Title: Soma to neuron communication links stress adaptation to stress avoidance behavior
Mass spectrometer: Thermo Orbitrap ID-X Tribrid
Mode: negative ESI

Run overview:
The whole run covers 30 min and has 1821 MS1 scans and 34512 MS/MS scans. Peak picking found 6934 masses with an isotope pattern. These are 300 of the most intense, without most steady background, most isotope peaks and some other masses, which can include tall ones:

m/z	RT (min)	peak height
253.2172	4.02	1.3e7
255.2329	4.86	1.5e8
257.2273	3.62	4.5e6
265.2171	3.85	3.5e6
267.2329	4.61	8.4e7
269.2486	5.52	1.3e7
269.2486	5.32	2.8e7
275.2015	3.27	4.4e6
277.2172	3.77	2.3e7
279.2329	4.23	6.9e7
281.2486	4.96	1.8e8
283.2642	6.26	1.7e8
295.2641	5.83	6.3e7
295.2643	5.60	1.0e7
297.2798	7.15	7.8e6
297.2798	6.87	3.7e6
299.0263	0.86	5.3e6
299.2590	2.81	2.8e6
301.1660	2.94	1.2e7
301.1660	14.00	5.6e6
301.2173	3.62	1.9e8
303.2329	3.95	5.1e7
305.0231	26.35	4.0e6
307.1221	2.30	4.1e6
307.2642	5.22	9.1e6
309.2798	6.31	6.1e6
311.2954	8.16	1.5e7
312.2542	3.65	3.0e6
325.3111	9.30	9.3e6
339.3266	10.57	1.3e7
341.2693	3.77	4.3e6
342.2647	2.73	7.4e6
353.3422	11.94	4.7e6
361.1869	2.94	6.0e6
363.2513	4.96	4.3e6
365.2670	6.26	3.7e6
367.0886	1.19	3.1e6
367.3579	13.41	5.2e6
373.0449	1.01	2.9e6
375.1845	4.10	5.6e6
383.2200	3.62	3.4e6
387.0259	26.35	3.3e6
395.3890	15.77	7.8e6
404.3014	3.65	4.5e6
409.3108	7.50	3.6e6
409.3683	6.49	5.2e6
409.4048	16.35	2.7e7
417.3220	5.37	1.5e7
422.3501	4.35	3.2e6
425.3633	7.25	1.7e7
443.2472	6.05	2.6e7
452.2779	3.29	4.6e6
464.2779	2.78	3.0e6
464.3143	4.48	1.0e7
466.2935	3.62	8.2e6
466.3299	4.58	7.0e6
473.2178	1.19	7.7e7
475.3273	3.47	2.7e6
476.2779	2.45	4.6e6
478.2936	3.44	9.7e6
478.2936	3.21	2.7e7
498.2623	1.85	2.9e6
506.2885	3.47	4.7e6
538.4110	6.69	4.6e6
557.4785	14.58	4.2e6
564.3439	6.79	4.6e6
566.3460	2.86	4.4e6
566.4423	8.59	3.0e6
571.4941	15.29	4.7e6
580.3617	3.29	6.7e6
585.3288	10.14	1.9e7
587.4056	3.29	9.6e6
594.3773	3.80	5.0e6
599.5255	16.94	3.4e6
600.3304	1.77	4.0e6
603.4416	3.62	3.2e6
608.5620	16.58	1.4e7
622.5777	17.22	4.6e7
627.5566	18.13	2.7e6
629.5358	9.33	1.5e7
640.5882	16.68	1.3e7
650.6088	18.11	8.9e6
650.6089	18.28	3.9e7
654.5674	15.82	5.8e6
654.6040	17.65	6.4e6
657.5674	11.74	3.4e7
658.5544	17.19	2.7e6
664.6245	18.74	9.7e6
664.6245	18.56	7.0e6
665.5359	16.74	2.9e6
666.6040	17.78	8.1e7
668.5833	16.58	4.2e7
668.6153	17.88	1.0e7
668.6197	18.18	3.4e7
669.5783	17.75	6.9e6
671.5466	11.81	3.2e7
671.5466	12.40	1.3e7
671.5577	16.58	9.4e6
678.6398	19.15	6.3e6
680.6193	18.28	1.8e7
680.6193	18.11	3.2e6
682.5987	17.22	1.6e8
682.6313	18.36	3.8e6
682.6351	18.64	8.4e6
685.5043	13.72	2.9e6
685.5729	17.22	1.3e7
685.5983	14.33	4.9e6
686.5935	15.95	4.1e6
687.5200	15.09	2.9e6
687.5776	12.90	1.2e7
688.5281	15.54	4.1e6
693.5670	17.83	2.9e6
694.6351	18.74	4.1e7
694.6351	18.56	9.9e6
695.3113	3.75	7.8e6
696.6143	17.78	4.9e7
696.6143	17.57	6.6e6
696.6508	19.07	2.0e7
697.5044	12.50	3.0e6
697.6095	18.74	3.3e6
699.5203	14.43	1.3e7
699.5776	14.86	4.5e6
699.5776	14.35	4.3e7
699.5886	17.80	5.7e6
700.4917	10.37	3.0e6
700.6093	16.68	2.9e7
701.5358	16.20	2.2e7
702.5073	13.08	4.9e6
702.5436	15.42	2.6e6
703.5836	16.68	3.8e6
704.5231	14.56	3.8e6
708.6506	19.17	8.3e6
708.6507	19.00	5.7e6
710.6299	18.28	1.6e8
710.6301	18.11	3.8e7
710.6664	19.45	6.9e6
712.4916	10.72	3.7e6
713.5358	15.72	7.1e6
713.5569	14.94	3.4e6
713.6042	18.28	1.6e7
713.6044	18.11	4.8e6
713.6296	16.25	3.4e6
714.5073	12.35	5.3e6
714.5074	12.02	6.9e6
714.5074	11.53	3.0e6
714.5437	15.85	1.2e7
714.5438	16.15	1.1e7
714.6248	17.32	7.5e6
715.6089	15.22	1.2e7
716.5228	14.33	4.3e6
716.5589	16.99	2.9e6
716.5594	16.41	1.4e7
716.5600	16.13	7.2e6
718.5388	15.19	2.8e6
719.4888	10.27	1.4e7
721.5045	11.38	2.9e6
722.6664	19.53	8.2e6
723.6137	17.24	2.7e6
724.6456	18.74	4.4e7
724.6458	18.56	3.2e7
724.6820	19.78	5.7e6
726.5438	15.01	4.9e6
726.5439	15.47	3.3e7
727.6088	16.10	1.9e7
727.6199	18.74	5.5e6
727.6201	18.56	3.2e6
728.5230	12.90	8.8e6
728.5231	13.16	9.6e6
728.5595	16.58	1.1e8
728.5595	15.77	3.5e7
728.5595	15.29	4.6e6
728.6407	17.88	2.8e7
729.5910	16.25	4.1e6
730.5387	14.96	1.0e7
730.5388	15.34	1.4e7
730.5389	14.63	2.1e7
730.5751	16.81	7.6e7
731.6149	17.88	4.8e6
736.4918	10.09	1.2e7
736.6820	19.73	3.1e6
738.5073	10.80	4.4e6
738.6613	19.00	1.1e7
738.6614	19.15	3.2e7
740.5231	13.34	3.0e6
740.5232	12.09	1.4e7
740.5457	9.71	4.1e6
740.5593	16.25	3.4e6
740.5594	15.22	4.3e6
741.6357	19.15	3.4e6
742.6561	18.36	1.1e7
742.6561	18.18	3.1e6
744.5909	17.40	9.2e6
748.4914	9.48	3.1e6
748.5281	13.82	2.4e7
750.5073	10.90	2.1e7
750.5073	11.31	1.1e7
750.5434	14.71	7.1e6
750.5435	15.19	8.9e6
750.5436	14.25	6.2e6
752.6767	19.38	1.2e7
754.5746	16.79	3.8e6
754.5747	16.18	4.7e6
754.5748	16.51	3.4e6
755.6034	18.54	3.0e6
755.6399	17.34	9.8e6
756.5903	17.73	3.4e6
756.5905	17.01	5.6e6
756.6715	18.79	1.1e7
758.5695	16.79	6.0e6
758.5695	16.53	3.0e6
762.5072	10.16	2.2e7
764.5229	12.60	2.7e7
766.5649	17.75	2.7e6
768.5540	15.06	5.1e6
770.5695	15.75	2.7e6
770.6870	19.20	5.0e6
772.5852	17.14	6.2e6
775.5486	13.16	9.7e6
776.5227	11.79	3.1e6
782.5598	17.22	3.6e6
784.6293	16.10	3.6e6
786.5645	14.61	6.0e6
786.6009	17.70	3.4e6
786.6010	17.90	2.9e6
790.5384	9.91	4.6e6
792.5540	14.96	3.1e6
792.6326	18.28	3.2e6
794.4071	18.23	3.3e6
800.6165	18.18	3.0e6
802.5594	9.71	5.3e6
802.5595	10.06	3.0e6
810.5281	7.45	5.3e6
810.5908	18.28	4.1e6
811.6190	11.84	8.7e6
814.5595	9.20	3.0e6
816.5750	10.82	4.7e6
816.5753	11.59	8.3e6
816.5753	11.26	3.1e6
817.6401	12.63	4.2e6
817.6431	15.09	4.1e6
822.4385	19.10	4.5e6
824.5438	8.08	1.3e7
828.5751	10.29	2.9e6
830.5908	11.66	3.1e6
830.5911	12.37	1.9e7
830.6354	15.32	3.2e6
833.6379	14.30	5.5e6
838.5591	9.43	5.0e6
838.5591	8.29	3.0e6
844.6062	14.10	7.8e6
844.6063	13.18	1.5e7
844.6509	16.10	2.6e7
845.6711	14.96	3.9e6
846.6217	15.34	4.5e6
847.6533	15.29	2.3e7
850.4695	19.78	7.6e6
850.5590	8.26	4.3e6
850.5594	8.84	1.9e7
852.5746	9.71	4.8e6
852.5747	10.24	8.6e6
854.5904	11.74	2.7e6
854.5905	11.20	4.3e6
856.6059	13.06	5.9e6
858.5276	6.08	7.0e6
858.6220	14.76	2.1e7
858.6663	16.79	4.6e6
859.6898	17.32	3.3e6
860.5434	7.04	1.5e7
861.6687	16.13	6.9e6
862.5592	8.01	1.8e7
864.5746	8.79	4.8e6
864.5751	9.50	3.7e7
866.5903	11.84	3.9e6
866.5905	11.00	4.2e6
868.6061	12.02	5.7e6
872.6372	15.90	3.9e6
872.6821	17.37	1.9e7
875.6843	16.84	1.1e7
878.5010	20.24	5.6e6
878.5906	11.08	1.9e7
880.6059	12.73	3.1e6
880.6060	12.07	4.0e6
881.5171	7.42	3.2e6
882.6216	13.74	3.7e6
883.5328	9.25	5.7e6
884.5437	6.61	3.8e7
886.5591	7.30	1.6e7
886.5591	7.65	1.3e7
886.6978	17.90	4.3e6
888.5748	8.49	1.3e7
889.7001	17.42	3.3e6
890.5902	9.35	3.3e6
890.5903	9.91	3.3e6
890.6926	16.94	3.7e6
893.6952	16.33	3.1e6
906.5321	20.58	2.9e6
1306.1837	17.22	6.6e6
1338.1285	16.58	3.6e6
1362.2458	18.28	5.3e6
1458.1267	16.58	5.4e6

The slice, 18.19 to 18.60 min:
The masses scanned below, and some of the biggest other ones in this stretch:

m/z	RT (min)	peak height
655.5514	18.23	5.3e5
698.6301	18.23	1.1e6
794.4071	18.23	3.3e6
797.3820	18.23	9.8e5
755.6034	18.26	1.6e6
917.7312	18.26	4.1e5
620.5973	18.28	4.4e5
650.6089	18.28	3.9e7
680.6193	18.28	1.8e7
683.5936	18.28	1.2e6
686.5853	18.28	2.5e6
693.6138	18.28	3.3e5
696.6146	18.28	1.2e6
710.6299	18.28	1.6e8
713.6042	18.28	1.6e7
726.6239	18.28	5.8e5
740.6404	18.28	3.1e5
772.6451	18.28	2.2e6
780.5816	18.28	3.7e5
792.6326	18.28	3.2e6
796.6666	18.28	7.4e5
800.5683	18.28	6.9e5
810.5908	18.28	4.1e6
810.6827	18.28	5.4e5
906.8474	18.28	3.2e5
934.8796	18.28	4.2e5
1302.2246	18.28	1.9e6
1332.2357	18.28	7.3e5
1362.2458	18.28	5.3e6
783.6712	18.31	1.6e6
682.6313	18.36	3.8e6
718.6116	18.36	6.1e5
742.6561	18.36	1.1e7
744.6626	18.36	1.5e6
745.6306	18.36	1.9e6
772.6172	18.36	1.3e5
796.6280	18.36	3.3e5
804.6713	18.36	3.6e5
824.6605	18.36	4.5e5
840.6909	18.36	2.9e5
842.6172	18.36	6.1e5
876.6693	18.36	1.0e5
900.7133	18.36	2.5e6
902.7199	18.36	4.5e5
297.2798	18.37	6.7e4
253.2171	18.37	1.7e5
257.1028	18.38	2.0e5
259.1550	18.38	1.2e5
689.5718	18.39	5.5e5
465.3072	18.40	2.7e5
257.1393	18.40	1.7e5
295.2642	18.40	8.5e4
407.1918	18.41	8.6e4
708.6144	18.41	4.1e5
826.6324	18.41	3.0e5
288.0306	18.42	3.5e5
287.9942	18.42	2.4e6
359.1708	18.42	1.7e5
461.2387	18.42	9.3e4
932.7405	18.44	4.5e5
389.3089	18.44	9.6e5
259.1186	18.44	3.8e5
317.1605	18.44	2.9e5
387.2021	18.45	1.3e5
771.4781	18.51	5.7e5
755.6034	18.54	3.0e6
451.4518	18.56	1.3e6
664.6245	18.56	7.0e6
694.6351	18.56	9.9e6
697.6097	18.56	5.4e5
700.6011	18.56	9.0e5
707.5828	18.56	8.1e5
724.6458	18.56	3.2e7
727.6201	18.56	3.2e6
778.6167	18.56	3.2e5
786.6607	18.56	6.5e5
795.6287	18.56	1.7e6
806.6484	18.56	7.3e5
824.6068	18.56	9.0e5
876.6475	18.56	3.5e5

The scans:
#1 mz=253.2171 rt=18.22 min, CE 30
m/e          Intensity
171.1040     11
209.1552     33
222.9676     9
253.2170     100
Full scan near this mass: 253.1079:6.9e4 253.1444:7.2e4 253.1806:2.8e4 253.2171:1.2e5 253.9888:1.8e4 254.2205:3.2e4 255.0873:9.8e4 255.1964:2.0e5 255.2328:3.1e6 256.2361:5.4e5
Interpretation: Ion formula C16H29O2-; adduct and structure open. Possibly formed in the source. Estimated probability 0.96.

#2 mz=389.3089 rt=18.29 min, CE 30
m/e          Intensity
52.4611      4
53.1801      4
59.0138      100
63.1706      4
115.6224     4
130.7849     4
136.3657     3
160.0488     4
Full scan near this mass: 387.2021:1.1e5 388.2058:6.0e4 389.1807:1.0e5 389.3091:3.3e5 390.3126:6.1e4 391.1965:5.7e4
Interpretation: Tentative composition C22H45O3S-. This scan alone may not settle the call. Estimated probability 0.71.

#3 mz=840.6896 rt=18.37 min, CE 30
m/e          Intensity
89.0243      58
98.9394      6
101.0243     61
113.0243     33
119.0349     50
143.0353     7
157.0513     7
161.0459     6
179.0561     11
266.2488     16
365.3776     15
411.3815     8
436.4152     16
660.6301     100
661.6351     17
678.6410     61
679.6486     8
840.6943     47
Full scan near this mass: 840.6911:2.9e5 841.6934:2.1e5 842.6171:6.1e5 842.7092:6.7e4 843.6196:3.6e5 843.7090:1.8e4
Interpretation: C49H94NO9-; most likely C49H95NO9 as [M-H]-. No structure assigned. Estimated probability 0.96.

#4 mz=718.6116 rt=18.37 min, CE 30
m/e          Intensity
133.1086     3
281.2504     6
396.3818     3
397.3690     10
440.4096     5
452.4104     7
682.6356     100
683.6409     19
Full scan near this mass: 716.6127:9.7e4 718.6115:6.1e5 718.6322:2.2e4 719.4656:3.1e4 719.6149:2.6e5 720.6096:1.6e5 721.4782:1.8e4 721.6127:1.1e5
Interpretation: Lipid Cer 42:0;O4 (C42H85NO5, [M+Cl]-); chains and positions are not fixed. Estimated probability 0.98.

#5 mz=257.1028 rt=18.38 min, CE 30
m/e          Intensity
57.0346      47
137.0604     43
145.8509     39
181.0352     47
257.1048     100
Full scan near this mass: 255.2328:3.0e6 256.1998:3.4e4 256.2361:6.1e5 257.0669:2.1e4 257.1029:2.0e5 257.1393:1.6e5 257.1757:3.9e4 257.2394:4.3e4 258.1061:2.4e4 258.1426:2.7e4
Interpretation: Ion formula C12H17O6-; adduct and structure open. Estimated probability 0.95.

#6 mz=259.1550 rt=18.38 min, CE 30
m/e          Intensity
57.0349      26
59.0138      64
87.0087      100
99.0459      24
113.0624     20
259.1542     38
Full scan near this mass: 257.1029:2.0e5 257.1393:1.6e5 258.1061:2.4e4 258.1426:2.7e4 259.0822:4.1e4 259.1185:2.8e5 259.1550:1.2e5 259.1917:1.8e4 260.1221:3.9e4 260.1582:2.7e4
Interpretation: Fragments: 87.0087 C3H3O3-, 59.0138 C2H3O2-. Ion formula C13H23O5-; adduct and structure open. Estimated probability 1.00.

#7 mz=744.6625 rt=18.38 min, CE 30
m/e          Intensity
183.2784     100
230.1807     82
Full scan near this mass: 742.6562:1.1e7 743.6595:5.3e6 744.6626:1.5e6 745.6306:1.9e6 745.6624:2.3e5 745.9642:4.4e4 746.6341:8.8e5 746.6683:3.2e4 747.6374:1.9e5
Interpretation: Tentative composition C44H88NO7-. What was isolated is the M+2 isotope of that ion.

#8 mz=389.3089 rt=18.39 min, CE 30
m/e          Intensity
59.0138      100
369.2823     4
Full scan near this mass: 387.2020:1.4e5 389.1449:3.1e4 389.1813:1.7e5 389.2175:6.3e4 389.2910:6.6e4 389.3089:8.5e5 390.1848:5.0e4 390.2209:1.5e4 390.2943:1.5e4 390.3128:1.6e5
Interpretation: Tentative formulas, best first: C22H45O3S-, score 0.79. The first would be C22H46O3S as [M-H]-.

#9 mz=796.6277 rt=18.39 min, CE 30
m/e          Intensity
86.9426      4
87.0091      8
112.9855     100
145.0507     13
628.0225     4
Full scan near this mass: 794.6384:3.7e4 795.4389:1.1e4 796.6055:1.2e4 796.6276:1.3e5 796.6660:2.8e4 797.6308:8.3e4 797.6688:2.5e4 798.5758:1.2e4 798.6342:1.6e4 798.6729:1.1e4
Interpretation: Elutes with scan 4, and the two masses fit one molecule, C42H85NO5, as [M+Cl]- there and [M+CF3COO]- here. Tentatively the lipid Cer 42:0;O4 (C42H85NO5, [M+CF3COO]-). Another ion of the same compound would help confirm this. Estimated probability 0.50.

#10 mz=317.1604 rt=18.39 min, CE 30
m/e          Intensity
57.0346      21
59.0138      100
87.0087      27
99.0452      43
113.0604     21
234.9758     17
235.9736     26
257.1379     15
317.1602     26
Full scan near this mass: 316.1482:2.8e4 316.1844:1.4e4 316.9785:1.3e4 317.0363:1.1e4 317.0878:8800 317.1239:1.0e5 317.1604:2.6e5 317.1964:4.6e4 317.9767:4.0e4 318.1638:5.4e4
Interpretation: Tentative composition C15H25O7-. Estimated probability 0.84.

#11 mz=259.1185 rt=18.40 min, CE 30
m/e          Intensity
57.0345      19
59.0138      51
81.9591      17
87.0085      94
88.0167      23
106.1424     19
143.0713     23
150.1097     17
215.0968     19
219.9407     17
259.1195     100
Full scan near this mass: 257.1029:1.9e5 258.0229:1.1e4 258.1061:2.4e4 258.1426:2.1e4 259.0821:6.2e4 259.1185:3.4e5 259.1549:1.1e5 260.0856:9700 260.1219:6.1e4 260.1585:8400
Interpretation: Ion formula C12H19O6-; adduct and structure open. Estimated probability 0.99.

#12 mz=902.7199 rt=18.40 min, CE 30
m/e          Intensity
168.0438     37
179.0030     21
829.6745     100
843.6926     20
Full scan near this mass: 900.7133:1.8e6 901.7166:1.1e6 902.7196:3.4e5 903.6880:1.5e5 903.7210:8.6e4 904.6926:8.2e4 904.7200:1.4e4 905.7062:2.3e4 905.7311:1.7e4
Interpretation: Tentative composition C51H98NO11-. What was isolated is the M+2 isotope of that ion.

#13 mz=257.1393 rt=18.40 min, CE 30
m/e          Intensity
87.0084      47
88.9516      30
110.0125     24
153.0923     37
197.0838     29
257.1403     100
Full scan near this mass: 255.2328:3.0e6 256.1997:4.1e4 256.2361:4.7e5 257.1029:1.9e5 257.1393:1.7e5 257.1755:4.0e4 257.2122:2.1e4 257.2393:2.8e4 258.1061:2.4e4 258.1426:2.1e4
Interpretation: Tentative composition C13H21O5-. Estimated probability 0.53. The spectrum may be mixed.

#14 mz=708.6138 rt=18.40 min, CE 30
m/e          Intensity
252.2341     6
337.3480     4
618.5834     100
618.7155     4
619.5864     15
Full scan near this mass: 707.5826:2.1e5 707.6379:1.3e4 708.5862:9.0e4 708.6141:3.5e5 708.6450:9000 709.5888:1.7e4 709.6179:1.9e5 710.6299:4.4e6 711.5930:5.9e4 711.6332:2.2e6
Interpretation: Tentative formulas, best first: C43H82NO6-, score 0.84. The first would be C41H79NO4 as [M+CH3COO]-. Assuming C43H82NO6-: fragments: 618.5834 C40H76NO3-, 337.3480 C23H45O-, 252.2341 C16H30NO-.

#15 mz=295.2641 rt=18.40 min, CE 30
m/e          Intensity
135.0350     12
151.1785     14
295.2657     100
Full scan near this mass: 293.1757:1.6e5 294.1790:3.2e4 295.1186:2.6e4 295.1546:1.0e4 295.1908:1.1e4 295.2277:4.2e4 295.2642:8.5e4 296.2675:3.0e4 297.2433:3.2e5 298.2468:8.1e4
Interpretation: Tentative composition C19H35O2-. Possibly formed in the source. The spectrum may be mixed.

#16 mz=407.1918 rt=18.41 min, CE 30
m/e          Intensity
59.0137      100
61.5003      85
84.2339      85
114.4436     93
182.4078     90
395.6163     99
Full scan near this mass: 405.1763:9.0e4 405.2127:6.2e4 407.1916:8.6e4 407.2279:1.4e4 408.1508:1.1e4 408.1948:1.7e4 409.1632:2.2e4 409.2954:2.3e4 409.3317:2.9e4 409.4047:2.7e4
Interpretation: Tentative composition C18H31O10-. This scan alone may not settle the call. Much of the strong signal is not assigned to this ion.

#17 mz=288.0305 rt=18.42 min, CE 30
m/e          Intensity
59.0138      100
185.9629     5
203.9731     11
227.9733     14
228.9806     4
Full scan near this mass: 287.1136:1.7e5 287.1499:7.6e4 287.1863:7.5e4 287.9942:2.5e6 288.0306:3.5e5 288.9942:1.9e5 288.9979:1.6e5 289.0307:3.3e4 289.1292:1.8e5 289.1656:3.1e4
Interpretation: Tentative formulas, best first: C11H12Cl2N3O2-, score 0.08. The spectrum may be mixed.

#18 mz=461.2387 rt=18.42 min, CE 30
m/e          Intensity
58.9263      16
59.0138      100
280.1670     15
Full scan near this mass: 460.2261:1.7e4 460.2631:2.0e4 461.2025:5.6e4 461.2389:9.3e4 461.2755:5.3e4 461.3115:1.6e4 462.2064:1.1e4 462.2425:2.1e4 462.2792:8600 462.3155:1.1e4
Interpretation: Ion formula C22H37O10-; adduct and structure open. Estimated probability 0.93. The spectrum may be mixed.

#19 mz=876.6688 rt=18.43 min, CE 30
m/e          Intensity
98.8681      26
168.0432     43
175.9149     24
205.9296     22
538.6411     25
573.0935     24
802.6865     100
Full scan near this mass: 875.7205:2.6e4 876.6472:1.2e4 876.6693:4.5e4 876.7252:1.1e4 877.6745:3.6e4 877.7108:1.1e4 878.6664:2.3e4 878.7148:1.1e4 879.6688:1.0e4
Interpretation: Appears at about the same time as scan 3, and the two masses fit one molecule, C49H95NO9, as [M-H]- there and [M+Cl]- here. Going by this scan only: Tentative composition C48H95NO10P-.

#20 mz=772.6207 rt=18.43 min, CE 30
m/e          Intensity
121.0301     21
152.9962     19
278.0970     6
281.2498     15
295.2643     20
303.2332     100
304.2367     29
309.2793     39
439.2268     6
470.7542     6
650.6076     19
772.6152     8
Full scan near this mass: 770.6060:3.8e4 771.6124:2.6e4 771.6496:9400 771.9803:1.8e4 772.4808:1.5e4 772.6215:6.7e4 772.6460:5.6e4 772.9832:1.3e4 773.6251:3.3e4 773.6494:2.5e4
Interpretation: Peaks explained: 309.2793 C20H37O2-, 303.2332 C20H31O2-, 295.2643 C19H35O2-, 121.0301 C7H5O2-. C44H87NO7P-; most likely C44H88NO7P as [M-H]-. No structure assigned. Estimated probability 0.76. The spectrum may be mixed.

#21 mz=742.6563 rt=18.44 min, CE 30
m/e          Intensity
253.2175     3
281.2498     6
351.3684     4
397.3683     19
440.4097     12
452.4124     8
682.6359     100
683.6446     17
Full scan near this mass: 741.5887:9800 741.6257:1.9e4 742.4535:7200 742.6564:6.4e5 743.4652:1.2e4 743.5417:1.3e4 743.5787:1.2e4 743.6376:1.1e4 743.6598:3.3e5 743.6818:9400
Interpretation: Assigned product ions: 682.6359 C42H84NO5-, 440.4097 C27H54NO3-, 397.3683 C25H49O3-. Lipid Cer 42:0;O4 (C42H85NO5, [M+CH3COO]-); chains and positions are not fixed. Estimated probability 0.98.

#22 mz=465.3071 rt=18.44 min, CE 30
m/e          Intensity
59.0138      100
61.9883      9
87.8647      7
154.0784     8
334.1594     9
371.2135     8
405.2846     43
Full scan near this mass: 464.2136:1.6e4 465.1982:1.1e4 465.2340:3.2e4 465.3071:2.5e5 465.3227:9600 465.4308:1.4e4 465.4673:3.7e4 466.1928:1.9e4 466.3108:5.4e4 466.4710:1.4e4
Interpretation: Tentative formulas, best first: C23H45O9-, score 0.56. The first would be C23H46O9 as [M-H]-.

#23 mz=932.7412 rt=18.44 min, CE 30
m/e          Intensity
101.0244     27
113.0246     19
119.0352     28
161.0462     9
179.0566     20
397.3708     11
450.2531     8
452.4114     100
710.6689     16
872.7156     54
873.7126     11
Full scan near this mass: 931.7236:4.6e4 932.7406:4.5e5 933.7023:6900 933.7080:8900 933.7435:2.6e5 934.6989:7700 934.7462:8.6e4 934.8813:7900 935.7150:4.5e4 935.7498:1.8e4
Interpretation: C52H102NO12-; most likely C50H99NO10 as [M+CH3COO]-. No structure assigned. Estimated probability 0.95.

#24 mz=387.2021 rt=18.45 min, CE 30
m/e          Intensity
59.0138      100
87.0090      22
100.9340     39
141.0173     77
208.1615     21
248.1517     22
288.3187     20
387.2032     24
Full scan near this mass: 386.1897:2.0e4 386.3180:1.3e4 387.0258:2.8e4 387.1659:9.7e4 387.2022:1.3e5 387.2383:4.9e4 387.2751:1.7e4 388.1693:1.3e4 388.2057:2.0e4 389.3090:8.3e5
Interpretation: Tentative composition C19H31O8-. This scan alone may not settle the call. Much of the strong signal is not assigned to this ion. The spectrum may be mixed.

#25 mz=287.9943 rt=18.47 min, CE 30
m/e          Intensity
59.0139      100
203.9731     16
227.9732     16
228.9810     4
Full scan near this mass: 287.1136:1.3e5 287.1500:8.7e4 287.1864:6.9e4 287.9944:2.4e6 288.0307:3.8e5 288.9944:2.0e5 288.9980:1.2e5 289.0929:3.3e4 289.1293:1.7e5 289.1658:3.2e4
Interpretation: Precursor loses C2H4O2 to 227.9732. Tentative formulas, best first: C8H8N3O5P2-, score 0.32; C6H11NO8PS-, score 0.13.

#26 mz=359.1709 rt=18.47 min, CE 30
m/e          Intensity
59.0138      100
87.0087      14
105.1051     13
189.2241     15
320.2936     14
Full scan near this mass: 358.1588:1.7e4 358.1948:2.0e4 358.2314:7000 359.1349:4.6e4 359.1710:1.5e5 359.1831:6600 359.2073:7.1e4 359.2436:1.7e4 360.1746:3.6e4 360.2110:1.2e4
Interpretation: Tentative composition C17H27O8-. Estimated probability 0.76.

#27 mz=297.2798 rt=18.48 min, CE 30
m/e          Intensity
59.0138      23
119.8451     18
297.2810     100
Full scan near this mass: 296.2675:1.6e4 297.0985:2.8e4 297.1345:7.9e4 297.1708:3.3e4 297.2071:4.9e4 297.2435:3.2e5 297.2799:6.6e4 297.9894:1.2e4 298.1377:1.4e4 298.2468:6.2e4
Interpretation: Tentative composition C19H37O2-. This scan alone may not settle the call. Estimated probability 0.87. The spectrum may be mixed.

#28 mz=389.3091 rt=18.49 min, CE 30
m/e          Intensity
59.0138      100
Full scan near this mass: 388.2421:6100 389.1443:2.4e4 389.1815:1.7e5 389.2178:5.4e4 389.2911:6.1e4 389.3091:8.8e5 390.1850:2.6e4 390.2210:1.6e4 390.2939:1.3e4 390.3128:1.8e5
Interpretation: Tentative formulas, best first: C22H45O3S-, score 0.62. The first would be C22H46O3S as [M-H]-.

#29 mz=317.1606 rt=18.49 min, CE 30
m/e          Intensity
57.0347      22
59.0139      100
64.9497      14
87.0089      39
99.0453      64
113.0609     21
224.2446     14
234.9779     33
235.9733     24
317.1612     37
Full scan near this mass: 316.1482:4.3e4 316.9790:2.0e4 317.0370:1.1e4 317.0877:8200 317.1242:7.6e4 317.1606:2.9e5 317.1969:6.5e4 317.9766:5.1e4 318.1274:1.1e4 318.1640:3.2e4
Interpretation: Tentative composition C15H25O7-. Estimated probability 0.84.

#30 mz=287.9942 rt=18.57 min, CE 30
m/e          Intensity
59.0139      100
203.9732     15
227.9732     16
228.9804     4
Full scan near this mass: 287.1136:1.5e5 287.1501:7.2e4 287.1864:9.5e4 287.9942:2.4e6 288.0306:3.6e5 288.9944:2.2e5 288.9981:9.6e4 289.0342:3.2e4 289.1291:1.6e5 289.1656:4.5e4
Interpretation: Precursor loses C2H4O2 to 227.9732.

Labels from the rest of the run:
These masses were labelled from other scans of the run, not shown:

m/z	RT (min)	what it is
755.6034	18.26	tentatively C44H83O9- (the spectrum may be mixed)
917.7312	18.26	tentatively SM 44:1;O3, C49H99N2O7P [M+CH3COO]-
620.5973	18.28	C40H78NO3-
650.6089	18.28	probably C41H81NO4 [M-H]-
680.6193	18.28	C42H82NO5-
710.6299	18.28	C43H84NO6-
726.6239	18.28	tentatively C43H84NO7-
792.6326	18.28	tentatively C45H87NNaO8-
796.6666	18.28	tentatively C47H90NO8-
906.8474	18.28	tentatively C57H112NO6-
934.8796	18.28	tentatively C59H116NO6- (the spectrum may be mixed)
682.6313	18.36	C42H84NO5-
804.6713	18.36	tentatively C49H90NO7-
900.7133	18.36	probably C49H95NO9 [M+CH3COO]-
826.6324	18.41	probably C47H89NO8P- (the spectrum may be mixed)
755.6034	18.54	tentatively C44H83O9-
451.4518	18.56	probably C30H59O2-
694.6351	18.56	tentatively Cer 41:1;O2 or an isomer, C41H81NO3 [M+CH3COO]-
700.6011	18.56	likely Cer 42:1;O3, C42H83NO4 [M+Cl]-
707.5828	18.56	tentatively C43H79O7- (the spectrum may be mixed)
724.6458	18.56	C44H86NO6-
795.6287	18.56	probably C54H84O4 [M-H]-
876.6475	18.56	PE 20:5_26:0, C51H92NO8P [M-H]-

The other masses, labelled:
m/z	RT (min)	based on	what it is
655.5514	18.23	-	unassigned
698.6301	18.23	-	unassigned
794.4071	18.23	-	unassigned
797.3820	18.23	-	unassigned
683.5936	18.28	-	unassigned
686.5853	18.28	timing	probably [M+Cl]- of the molecule that gives 650.6089 (C41H81NO4)
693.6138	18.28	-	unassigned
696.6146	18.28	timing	probably [M+HCOO]- of the molecule that gives 650.6089 (C41H81NO4)
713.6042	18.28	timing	probably [M+NO3]- of the molecule that gives 650.6089 (C41H81NO4)
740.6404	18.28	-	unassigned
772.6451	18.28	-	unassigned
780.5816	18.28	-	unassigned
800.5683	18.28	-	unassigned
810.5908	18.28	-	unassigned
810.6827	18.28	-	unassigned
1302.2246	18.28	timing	probably [2M-H]- of the molecule that gives 650.6089 (C41H81NO4)
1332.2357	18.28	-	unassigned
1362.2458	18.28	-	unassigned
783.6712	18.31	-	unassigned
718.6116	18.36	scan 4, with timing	probably [M+Cl]- of the molecule that gives 742.6561 (Cer 42:0;O4)
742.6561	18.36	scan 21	Cer 42:0;O4, C42H85NO5 [M+CH3COO]-
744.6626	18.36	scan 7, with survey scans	probably an isotope peak of 742.6561
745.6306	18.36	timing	probably [M+NO3]- of the molecule that gives 742.6561 (Cer 42:0;O4)
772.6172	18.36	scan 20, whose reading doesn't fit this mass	unassigned
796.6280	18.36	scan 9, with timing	probably [M+CF3COO]- of the molecule that gives 742.6561 (Cer 42:0;O4)
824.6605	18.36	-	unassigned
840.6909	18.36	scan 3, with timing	probably [M-H]- of the molecule that gives 900.7133 (C49H95NO9)
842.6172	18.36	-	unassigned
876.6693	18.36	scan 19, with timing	tentatively C48H95NO10P-, though it may just be [M+Cl]- of the molecule that gives 840.6909 (C49H95NO9)
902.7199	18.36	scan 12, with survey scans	probably an isotope peak of 900.7133
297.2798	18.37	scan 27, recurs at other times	tentatively C19H37O2- (the spectrum may be mixed) (perhaps background, or a peak's tail)
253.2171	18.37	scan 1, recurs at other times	C16H29O2- (perhaps background, or a peak's tail)
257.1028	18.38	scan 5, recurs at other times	C12H17O6- (perhaps background, or a peak's tail)
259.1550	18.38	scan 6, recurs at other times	C13H23O5- (perhaps background, or a peak's tail)
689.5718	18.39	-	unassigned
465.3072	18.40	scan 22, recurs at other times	unassigned (perhaps background, or a peak's tail)
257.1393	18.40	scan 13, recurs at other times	tentatively C13H21O5- (the spectrum may be mixed) (perhaps background, or a peak's tail)
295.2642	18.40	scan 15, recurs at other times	tentatively C19H35O2- (the spectrum may be mixed) (perhaps background, or a peak's tail)
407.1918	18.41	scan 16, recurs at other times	tentatively C18H31O10- (the spectrum may be mixed) (perhaps background, or a peak's tail)
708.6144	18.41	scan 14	unassigned
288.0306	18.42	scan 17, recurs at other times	unassigned (perhaps background, or a peak's tail)
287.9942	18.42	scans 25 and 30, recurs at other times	unassigned (perhaps background, or a peak's tail)
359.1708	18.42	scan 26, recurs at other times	tentatively C17H27O8- (perhaps background, or a peak's tail)
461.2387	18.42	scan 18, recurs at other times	C22H37O10- (the spectrum may be mixed) (perhaps background, or a peak's tail)
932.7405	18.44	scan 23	probably C50H99NO10 [M+CH3COO]-
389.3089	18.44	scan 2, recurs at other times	tentatively C22H45O3S- (perhaps background, or a peak's tail)
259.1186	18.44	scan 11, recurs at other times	C12H19O6- (perhaps background, or a peak's tail)
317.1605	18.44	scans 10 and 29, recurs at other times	tentatively C15H25O7- (perhaps background, or a peak's tail)
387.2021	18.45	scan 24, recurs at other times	tentatively C19H31O8- (the spectrum may be mixed) (perhaps background, or a peak's tail)
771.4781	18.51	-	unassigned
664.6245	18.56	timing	probably [M-H]- of the molecule that gives 700.6011 (likely Cer 42:1;O3)
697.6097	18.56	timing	probably [M+NO3]- of the molecule that gives 694.6351 (tentatively Cer 41:1;O2 or an isomer)
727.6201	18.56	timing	probably [M+NO3]- of the molecule that gives 700.6011 (likely Cer 42:1;O3)
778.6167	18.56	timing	probably [M+CF3COO]- of the molecule that gives 700.6011 (likely Cer 42:1;O3)
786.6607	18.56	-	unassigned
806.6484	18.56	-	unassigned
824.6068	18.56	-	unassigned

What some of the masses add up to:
- At 18.28 min, 5 masses probably come from one molecule, C41H81NO4: 650.6089 [M-H]-, 696.6146 [M+HCOO]-, 686.5853 [M+Cl]-, 713.6042 [M+NO3]- and 1302.2246 [2M-H]-.
- At 18.36 min, 4 masses probably come from one molecule, Cer 42:0;O4 (C42H85NO5): 742.6561 [M+CH3COO]-, 718.6116 [M+Cl]-, 745.6306 [M+NO3]- and 796.6280 [M+CF3COO]-.
- At 18.36 min, 2 masses probably come from one molecule, C49H95NO9: 900.7133 [M+CH3COO]- and 840.6909 [M-H]-.
- At 18.56 min, 4 masses probably come from one molecule, likely Cer 42:1;O3 (C42H83NO4): 700.6011 [M+Cl]-, 664.6245 [M-H]-, 727.6201 [M+NO3]- and 778.6167 [M+CF3COO]-.
- At 18.56 min, 2 masses probably come from one molecule, tentatively Cer 41:1;O2 or an isomer (C41H81NO3): 694.6351 [M+CH3COO]- and 697.6097 [M+NO3]-.